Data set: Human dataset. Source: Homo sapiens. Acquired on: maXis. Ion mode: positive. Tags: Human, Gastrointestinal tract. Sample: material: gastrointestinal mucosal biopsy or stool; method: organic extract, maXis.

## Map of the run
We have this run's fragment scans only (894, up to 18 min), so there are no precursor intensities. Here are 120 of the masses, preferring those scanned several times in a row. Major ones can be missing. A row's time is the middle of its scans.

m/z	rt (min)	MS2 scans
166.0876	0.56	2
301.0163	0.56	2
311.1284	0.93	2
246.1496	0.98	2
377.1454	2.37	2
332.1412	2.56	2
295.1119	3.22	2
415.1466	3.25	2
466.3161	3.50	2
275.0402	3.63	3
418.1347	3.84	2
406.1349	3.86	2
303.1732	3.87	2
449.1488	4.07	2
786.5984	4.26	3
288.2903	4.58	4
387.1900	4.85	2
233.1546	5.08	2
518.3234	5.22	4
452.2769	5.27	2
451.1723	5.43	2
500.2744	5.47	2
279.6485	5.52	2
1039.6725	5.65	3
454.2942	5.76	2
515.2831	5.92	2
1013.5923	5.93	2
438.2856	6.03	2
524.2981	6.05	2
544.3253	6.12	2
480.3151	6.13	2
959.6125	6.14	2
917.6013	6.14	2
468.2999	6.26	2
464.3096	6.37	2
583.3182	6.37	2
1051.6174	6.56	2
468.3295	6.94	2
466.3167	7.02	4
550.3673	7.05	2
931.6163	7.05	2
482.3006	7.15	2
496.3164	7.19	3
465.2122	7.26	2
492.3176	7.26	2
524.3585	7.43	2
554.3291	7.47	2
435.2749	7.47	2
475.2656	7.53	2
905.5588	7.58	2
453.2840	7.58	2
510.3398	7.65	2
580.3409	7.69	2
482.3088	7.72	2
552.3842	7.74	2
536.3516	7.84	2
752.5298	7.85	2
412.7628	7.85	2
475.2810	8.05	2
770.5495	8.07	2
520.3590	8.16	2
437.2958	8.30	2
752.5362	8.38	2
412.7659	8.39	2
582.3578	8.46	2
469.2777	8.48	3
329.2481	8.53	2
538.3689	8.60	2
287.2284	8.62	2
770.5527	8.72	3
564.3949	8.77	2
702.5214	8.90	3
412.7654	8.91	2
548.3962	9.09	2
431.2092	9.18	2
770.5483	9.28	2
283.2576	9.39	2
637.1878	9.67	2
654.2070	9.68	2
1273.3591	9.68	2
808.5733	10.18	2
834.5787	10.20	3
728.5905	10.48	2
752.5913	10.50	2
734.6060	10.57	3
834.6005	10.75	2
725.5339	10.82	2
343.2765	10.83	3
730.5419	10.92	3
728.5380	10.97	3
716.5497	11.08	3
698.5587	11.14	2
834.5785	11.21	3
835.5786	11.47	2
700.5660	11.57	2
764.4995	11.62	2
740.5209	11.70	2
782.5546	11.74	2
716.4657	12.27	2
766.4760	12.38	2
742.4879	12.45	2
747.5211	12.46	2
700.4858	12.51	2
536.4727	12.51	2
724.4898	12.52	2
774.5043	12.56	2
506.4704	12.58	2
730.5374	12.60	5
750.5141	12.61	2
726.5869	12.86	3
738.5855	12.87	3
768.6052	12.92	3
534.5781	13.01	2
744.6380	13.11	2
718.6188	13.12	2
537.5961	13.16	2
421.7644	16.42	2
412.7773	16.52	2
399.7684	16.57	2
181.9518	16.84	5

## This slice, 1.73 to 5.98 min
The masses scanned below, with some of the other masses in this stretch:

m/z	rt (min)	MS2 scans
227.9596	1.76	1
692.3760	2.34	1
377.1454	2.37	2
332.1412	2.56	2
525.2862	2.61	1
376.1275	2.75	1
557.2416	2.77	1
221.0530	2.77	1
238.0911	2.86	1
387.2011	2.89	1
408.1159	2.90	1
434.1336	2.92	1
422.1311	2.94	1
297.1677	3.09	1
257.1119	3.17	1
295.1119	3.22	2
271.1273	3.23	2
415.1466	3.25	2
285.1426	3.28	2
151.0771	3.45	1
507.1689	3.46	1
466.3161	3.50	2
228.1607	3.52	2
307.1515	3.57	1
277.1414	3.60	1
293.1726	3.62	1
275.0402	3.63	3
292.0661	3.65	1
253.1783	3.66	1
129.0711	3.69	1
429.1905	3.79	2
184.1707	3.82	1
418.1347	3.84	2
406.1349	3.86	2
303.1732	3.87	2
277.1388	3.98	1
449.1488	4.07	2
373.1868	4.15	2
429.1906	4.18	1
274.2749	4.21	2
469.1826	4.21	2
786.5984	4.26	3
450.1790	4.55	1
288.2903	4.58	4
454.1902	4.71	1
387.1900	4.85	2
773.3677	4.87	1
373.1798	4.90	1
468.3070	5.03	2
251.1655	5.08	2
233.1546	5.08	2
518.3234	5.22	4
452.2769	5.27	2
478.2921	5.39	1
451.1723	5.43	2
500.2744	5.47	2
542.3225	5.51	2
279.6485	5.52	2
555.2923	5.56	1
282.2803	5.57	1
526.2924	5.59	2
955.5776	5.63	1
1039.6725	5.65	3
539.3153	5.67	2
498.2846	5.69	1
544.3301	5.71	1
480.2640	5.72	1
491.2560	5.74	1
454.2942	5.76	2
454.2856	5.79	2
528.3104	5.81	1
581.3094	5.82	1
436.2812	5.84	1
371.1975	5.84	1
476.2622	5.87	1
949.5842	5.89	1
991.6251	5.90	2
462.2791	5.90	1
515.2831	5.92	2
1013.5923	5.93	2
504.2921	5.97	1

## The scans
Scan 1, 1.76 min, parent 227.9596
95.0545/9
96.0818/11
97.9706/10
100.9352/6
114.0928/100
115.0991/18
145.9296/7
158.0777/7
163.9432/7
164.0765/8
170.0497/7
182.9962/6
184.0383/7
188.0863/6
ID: No confident formula. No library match.

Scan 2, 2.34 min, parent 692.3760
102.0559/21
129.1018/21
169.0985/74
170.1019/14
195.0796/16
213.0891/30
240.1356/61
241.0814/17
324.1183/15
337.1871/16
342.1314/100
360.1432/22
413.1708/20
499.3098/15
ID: By mass alone: 102.0559 C4H8NO2+. No confident formula. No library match.

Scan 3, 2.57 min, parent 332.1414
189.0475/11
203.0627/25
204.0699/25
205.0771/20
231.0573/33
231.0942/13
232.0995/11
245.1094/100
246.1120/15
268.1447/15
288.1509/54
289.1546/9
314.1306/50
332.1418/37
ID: C17H19FN3O3+; most likely C17H18FN3O3 as [M+H]+. No structure assigned. Class: Quinolines and derivatives.
Assigned peaks:
189.0475 = C10H6FN2O+
231.0573 = C12H8FN2O2+
232.0995 = C13H14NO3+
288.1509 = C16H19FN3O+
314.1306 = C17H17FN3O2+
332.1418 = C17H19FN3O3+ precursor

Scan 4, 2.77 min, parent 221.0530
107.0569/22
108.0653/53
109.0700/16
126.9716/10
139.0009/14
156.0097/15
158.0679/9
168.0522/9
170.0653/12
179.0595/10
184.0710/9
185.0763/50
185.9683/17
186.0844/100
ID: Mass differences fit HCl to 185.0763. By mass alone: 108.0653 C3H10NO3+. No confident formula. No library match.

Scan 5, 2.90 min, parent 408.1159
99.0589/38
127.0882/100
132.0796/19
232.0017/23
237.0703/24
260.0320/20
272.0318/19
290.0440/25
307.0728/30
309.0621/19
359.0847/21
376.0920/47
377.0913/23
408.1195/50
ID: Mass differences fit CH4O to 376.0920. By mass alone: 127.0882 C6H11N2O+. No confident formula. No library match.

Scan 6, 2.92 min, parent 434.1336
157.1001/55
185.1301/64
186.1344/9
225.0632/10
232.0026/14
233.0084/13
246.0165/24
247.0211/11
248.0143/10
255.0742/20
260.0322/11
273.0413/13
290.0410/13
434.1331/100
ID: No confident formula. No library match.

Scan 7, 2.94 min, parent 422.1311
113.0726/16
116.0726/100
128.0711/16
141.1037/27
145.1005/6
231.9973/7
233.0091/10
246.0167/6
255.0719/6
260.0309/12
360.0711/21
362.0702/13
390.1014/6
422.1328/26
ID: By mass alone: 116.0726 C5H10NO2+, 113.0726 C5H9N2O+. Tentative formulas, best first: C17H20N5O8+, score 0.11. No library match.

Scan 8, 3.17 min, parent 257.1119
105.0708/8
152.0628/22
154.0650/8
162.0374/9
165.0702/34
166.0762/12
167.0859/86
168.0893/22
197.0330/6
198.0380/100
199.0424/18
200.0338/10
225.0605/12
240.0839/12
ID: Mass differences fit C3H9N to 198.0380. Tentative formulas, best first: C15H17N2S+, score 0.62. The first would be C15H16N2S as [M+H]+. Assuming C15H17N2S+: assigned ions: 240.0839 C15H14NS+, 198.0380 C12H8NS+, 167.0859 C13H11+, 165.0702 C13H9+, 162.0374 C9H8NS+, 154.0650 C11H8N+, 105.0708 C8H9+. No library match.

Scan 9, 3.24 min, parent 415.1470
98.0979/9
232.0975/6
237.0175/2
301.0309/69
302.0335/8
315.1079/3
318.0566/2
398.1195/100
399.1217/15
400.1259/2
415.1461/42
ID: Level 2: flecainide | C17H20F6N2O3 | [M+H]+ | O=C(NCC1CCCCN1)c1cc(OCC(F)(F)F)ccc1OCC(F)(F)F. (Benzenoids / Benzene and substituted derivatives).
Assigned peaks:
237.0175 = C9H5F4O3+
301.0309 = C11H7F6O3+ (*C(=O)c1cc(OCC(F)(F)F)ccc1OCC(F)(F)F)
318.0566 = C11H10F6NO3+ (*NC(=O)c1cc(OCC(F)(F)F)ccc1OCC(F)(F)F)
398.1195 = C17H18F6NO3+
415.1461 = C17H21F6N2O3+ precursor

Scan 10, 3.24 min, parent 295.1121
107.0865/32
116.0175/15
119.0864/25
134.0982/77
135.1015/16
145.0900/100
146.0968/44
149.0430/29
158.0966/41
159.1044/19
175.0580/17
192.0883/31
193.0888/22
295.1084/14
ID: C14H19N2O3S+; most likely C14H18N2O3S as [M+H]+. No structure assigned.
Assigned peaks:
107.0865 = C8H11+
116.0175 = C4H6NOS+
119.0864 = C9H11+
134.0982 = C9H12N+
146.0968 = C10H12N+
149.0430 = C9H9S+
158.0966 = C11H12N+
175.0580 = C11H11S+

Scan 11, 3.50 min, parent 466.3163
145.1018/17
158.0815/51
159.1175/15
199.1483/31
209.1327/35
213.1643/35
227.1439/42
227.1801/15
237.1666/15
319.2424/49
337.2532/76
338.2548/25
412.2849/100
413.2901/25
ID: Tentative: glycocholic acid (C26H43NO6, [M+H]+), C1CC(O)CC2CC(O)C3C(CC(O)C4(C)C(C(C)CCC(=O)NCC(=O)O)CCC34)C12C, or a close isomer. (Lipids and lipid-like molecules > Steroids and steroid derivatives).
Assigned peaks:
145.1018 = C11H13+
158.0815 = C7H12NO3+
159.1175 = C12H15+
199.1483 = C15H19+
209.1327 = C16H17+
213.1643 = C16H21+
227.1439 = C16H19O+
227.1801 = C17H23+
237.1666 = C18H21+
319.2424 = C24H31+
337.2532 = C24H33O+
412.2849 = C26H38NO3+

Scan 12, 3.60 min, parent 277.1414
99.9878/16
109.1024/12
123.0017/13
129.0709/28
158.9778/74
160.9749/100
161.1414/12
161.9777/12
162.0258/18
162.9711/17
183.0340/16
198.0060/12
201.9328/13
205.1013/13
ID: Best ion formula, uncertain: C14H22NaO4+. This ion alone may not settle the call. Much of the strong signal is not assigned to this ion.

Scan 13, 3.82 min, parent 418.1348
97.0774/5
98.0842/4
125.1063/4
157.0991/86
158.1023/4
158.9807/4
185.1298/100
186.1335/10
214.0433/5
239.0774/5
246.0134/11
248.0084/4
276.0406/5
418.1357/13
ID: Best ion formula, uncertain: C21H25ClN3O2S+. Class: Benzothiazines.
Assigned peaks:
97.0774 = C5H9N2+
125.1063 = C7H13N2+
157.0991 = C7H13N2O2+
185.1298 = C9H17N2O2+
246.0134 = C13H9ClNS+
418.1357 = C21H25ClN3O2S+ precursor
Chance of each structure for C21H24ClN3O2S [M+H]+:
NC(=O)C1(O)CCN(CCCN2c3ccccc3Sc3ccc(Cl)cc32)CC1 (in silico), p=0.10
not listed, p=0.90

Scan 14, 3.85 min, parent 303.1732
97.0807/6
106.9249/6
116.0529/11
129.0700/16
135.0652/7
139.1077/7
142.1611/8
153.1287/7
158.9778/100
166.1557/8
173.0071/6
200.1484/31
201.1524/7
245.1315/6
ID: By mass alone: 142.1611 C9H20N+. No confident formula. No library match.

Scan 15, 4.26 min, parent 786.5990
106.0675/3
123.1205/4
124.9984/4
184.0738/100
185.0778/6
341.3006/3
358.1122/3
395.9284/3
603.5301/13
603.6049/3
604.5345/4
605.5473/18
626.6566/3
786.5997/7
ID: Lipid: PC 36:2 (C44H84NO8P, [M+H]+).
Assigned peaks:
184.0738 = C5H15NO4P+
786.5997 = C44H85NO8P+ precursor

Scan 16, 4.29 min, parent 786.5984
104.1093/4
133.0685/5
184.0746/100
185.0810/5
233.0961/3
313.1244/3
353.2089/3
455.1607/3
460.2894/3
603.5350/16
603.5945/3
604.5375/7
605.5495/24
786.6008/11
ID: Fragments are those of a phosphatidylcholine. Mass fits PC 36:2, C44H84NO8P, as [M+H]+. Sum composition; the individual chains are not resolved.
Assigned peaks:
184.0746 = C5H15NO4P+
185.0810 = C9H13O4+
603.5350 = C39H71O4+
786.6008 = C44H85NO8P+ precursor

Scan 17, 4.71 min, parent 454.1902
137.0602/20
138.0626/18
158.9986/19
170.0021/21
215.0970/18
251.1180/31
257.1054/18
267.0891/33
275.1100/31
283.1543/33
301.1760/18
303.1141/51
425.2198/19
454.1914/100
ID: No confident formula. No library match.

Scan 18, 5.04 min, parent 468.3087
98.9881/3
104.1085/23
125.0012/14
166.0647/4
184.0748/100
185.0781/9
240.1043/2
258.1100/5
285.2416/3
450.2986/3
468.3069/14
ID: Fragments are those of a lysophosphatidylcholine. Mass fits LPC 14:0, C22H46NO7P, as [M+H]+.
Assigned peaks:
104.1085 = C5H14NO+
125.0012 = C2H6O4P+
258.1100 = C8H21NO6P+
468.3069 = C22H47NO7P+ precursor

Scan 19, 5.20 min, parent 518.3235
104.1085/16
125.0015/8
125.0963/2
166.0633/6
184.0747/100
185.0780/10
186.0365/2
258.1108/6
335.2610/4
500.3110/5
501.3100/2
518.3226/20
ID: LPC 18:3, C26H48NO7P, [M+H]+; lysophosphatidylcholine by its class-specific fragments.
Assigned peaks:
104.1085 = C5H14NO+
125.0015 = C2H6O4P+
166.0633 = C5H13NO3P+
258.1108 = C8H21NO6P+
335.2610 = C21H35O3+
500.3110 = C26H47NO6P+
518.3226 = C26H49NO7P+ precursor

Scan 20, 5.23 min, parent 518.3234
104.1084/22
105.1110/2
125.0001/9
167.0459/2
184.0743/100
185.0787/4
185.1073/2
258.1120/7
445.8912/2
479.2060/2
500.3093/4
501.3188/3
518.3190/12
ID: [M+H]+ of LPC 18:3, C26H48NO7P (rule-based lipid annotation). Double-bond position and branching are not determined.
Assigned peaks:
104.1084 = C5H14NO+
125.0001 = C2H6O4P+
184.0743 = C5H15NO4P+

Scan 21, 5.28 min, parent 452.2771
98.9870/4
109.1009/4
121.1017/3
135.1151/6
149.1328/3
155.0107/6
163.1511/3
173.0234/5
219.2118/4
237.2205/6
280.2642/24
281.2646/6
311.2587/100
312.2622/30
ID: Level 3: LPE 16:1 | C21H42NO7P | [M+H]+.
Assigned peaks:
109.1009 = C8H13+
155.0107 = C3H8O5P+
219.2118 = C16H27+
237.2205 = C16H29O+
280.2642 = C18H34NO+
311.2587 = C19H35O3+

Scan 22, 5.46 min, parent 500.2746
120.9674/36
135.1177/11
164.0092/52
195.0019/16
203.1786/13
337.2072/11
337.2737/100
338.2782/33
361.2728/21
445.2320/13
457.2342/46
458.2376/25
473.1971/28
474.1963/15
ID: The ion is C23H44NNaO7P+. Class: Glycerophospholipids.
Assigned peaks:
120.9674 = C2H2O4P+
135.1177 = C10H15+
164.0092 = C2H8NNaO4P+
361.2728 = C21H38NaO3+
445.2320 = C20H39NaO7P+
457.2342 = C21H39NaO7P+

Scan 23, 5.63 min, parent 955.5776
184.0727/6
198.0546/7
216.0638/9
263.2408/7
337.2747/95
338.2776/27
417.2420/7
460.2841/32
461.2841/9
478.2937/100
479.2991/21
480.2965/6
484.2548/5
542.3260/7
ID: Best ion formula, uncertain: C46H89N2O14P2+. Class: Glycerophospholipids.
Assigned peaks:
184.0727 = C5H15NO4P+
216.0638 = C5H15NO6P+
542.3260 = C28H49NO7P+

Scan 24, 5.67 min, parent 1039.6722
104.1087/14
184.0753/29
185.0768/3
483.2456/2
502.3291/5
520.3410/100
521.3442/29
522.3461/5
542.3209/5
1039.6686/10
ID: Best ion formula, uncertain: C52H101N2O14P2+. Much of the strong signal is not assigned to this ion.

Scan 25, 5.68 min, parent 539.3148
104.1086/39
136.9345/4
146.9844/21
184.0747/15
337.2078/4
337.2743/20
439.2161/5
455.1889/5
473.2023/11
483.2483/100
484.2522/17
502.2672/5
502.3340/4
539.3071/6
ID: Best ion formula, uncertain: C24H48N2O9P+. This ion alone may not settle the call.
Assigned peaks:
104.1086 = C5H14NO+
146.9844 = C4H4O4P+
337.2743 = C21H37O3+
483.2483 = C20H40N2O9P+
539.3071 = C24H48N2O9P+ precursor

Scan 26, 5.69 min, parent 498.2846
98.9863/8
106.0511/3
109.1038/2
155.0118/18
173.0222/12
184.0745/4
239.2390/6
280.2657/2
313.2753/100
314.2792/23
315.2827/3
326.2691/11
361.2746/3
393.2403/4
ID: Probably LPS 16:0, C22H44NO9P, as [M+H]+.
Assigned peaks:
155.0118 = C3H8O5P+
173.0222 = C3H10O6P+
184.0745 = C5H15NO4P+
239.2390 = C16H31O+
313.2753 = C19H37O3+
326.2691 = C19H36NO3+
393.2403 = C19H38O6P+

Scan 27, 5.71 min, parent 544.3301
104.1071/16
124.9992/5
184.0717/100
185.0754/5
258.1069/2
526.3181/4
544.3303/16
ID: Best ion formula, uncertain: C28H49NO7P+. The selected precursor is its M+2 isotope peak.

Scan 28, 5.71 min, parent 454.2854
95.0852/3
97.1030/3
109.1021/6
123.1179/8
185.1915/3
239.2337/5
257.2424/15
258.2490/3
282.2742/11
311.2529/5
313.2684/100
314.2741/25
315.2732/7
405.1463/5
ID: Mass differences fit C2H8NO4P to 313.2684. By mass alone: 123.1179 C9H15+, 109.1021 C8H13+. No confident formula. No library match.

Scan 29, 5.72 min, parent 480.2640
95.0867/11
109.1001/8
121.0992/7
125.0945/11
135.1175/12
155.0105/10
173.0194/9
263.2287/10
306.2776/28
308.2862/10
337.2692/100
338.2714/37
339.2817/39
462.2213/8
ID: By mass alone: 135.1175 C10H15+, 95.0867 C7H11+. No confident formula. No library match.

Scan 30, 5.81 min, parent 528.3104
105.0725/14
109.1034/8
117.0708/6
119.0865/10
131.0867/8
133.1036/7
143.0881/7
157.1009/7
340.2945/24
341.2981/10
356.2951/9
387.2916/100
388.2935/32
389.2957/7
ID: Best ion formula, uncertain: C27H47NO7P+. Class: Glycerophospholipids.
Assigned peaks:
117.0708 = C9H9+
119.0865 = C9H11+
131.0867 = C10H11+
157.1009 = C12H13+
356.2951 = C24H38NO+
387.2916 = C25H39O3+

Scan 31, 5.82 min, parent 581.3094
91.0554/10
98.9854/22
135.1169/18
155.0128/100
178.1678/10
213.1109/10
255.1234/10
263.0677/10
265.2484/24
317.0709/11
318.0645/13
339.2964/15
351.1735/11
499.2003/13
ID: Best ion formula, uncertain: C27H50O11P+. A better scan would help confirm this.
Assigned peaks:
91.0554 = C7H7+
98.9854 = H4O4P+
135.1169 = C10H15+
213.1109 = C11H17O4+
255.1234 = C13H19O5+
263.0677 = C10H16O6P+

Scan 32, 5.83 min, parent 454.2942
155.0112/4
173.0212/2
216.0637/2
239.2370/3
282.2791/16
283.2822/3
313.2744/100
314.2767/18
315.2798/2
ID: Fragments are those of a lysophosphatidylethanolamine. Mass fits LPE 16:0, C21H44NO7P, as [M+H]+.
Assigned peaks:
282.2791 = C18H36NO+
313.2744 = C19H37O3+

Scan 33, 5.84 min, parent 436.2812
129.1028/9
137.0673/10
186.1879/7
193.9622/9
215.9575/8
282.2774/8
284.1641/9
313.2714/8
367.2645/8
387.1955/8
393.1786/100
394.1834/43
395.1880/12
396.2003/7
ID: Best ion formula, uncertain: C21H43NO6P+. A better scan would help confirm this. Much of the strong signal is not assigned to this ion.

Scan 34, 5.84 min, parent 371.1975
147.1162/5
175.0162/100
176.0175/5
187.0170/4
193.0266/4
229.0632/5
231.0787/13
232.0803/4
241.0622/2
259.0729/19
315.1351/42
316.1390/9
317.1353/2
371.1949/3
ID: C19H32O5P+; most likely C19H31O5P as [M+H]+. No structure assigned.
Assigned peaks:
147.1162 = C11H15+
175.0162 = C6H8O4P+
193.0266 = C6H10O5P+
229.0632 = C10H14O4P+
231.0787 = C10H16O4P+
259.0729 = C11H16O5P+
315.1351 = C15H24O5P+
Chance of each structure for C19H31O5P [M+H]+:
CC1(CO)COP(=O)(Oc2ccc(C(C)(C)C)cc2C(C)(C)C)OC1 (in silico), p=0.15
not listed, p=0.85

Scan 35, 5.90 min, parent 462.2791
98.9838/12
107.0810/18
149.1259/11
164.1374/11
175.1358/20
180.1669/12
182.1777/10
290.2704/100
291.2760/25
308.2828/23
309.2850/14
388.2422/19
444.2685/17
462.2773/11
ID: Mass differences fit H2O to 444.2685. By mass alone: 107.0810 C3H11N2O2+. No confident formula. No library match.

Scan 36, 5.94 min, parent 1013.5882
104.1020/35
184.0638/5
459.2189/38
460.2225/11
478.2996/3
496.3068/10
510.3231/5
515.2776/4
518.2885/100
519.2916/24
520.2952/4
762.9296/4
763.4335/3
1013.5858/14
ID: Best ion formula, uncertain: C52H89N2O13S2+. This ion alone may not settle the call.
Assigned peaks:
184.0638 = C5H14NO4S+
1013.5858 = C52H89N2O13S2+ precursor

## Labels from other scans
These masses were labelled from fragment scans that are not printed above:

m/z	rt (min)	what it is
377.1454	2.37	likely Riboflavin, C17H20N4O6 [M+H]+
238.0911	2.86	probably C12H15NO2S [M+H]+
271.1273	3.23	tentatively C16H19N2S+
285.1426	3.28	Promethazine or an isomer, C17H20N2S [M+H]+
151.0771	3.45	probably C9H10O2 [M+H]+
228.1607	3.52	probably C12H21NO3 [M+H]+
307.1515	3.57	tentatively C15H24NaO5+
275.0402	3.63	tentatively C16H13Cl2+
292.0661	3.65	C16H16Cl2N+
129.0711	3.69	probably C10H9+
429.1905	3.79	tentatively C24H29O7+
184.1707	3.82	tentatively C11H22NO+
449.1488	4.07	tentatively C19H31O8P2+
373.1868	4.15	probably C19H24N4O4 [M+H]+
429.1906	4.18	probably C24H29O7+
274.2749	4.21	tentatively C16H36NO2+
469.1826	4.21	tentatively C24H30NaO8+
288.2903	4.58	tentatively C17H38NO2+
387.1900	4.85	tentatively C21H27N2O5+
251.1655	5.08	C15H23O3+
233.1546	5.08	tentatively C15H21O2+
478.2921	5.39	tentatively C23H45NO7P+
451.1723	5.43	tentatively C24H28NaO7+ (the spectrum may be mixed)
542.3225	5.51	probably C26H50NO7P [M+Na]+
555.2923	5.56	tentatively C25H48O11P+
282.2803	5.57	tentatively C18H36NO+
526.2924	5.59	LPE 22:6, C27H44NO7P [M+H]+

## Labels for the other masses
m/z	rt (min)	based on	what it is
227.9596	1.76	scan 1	no label
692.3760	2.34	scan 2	no label
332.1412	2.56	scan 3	probably C17H18FN3O3 [M+H]+
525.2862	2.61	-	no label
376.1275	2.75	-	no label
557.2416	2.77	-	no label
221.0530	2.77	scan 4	no label
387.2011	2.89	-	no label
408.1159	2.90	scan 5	no label
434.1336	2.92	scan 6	no label
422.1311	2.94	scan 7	no label
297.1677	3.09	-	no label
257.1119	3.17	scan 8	no label
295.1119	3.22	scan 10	probably C14H18N2O3S [M+H]+
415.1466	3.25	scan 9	putatively flecainide, C17H20F6N2O3 [M+H]+
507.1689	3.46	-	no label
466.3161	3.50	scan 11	tentatively glycocholic acid or an isomer, C26H43NO6 [M+H]+
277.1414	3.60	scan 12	tentatively C14H22NaO4+ (the spectrum may be mixed)
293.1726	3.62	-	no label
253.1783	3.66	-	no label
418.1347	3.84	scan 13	tentatively C21H25ClN3O2S+
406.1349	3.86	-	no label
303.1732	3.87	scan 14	no label
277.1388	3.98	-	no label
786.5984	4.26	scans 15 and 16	PC 36:2, C44H84NO8P [M+H]+
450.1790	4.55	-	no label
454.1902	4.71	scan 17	no label
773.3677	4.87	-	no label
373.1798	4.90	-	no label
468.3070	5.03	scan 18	LPC 14:0, C22H46NO7P [M+H]+
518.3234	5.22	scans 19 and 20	LPC 18:3, C26H48NO7P [M+H]+
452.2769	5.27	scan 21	LPE 16:1, C21H42NO7P [M+H]+
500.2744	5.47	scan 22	C23H44NNaO7P+
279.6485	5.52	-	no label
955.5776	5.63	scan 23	tentatively C46H89N2O14P2+
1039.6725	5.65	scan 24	tentatively C52H101N2O14P2+ (the spectrum may be mixed)
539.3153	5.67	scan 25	tentatively C24H48N2O9P+
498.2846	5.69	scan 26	likely LPS 16:0, C22H44NO9P [M+H]+
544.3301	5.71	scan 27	perhaps an isotope peak of C28H49NO7P+
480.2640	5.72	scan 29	no label
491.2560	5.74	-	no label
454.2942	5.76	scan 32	LPE 16:0, C21H44NO7P [M+H]+
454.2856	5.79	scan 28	no label
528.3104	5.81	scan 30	tentatively C27H47NO7P+
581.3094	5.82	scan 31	tentatively C27H50O11P+
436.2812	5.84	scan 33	tentatively C21H43NO6P+ (the spectrum may be mixed)
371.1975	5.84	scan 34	probably C19H31O5P [M+H]+
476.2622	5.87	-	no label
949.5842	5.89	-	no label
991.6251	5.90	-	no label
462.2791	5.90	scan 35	no label
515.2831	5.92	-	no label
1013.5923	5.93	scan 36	tentatively C52H89N2O13S2+
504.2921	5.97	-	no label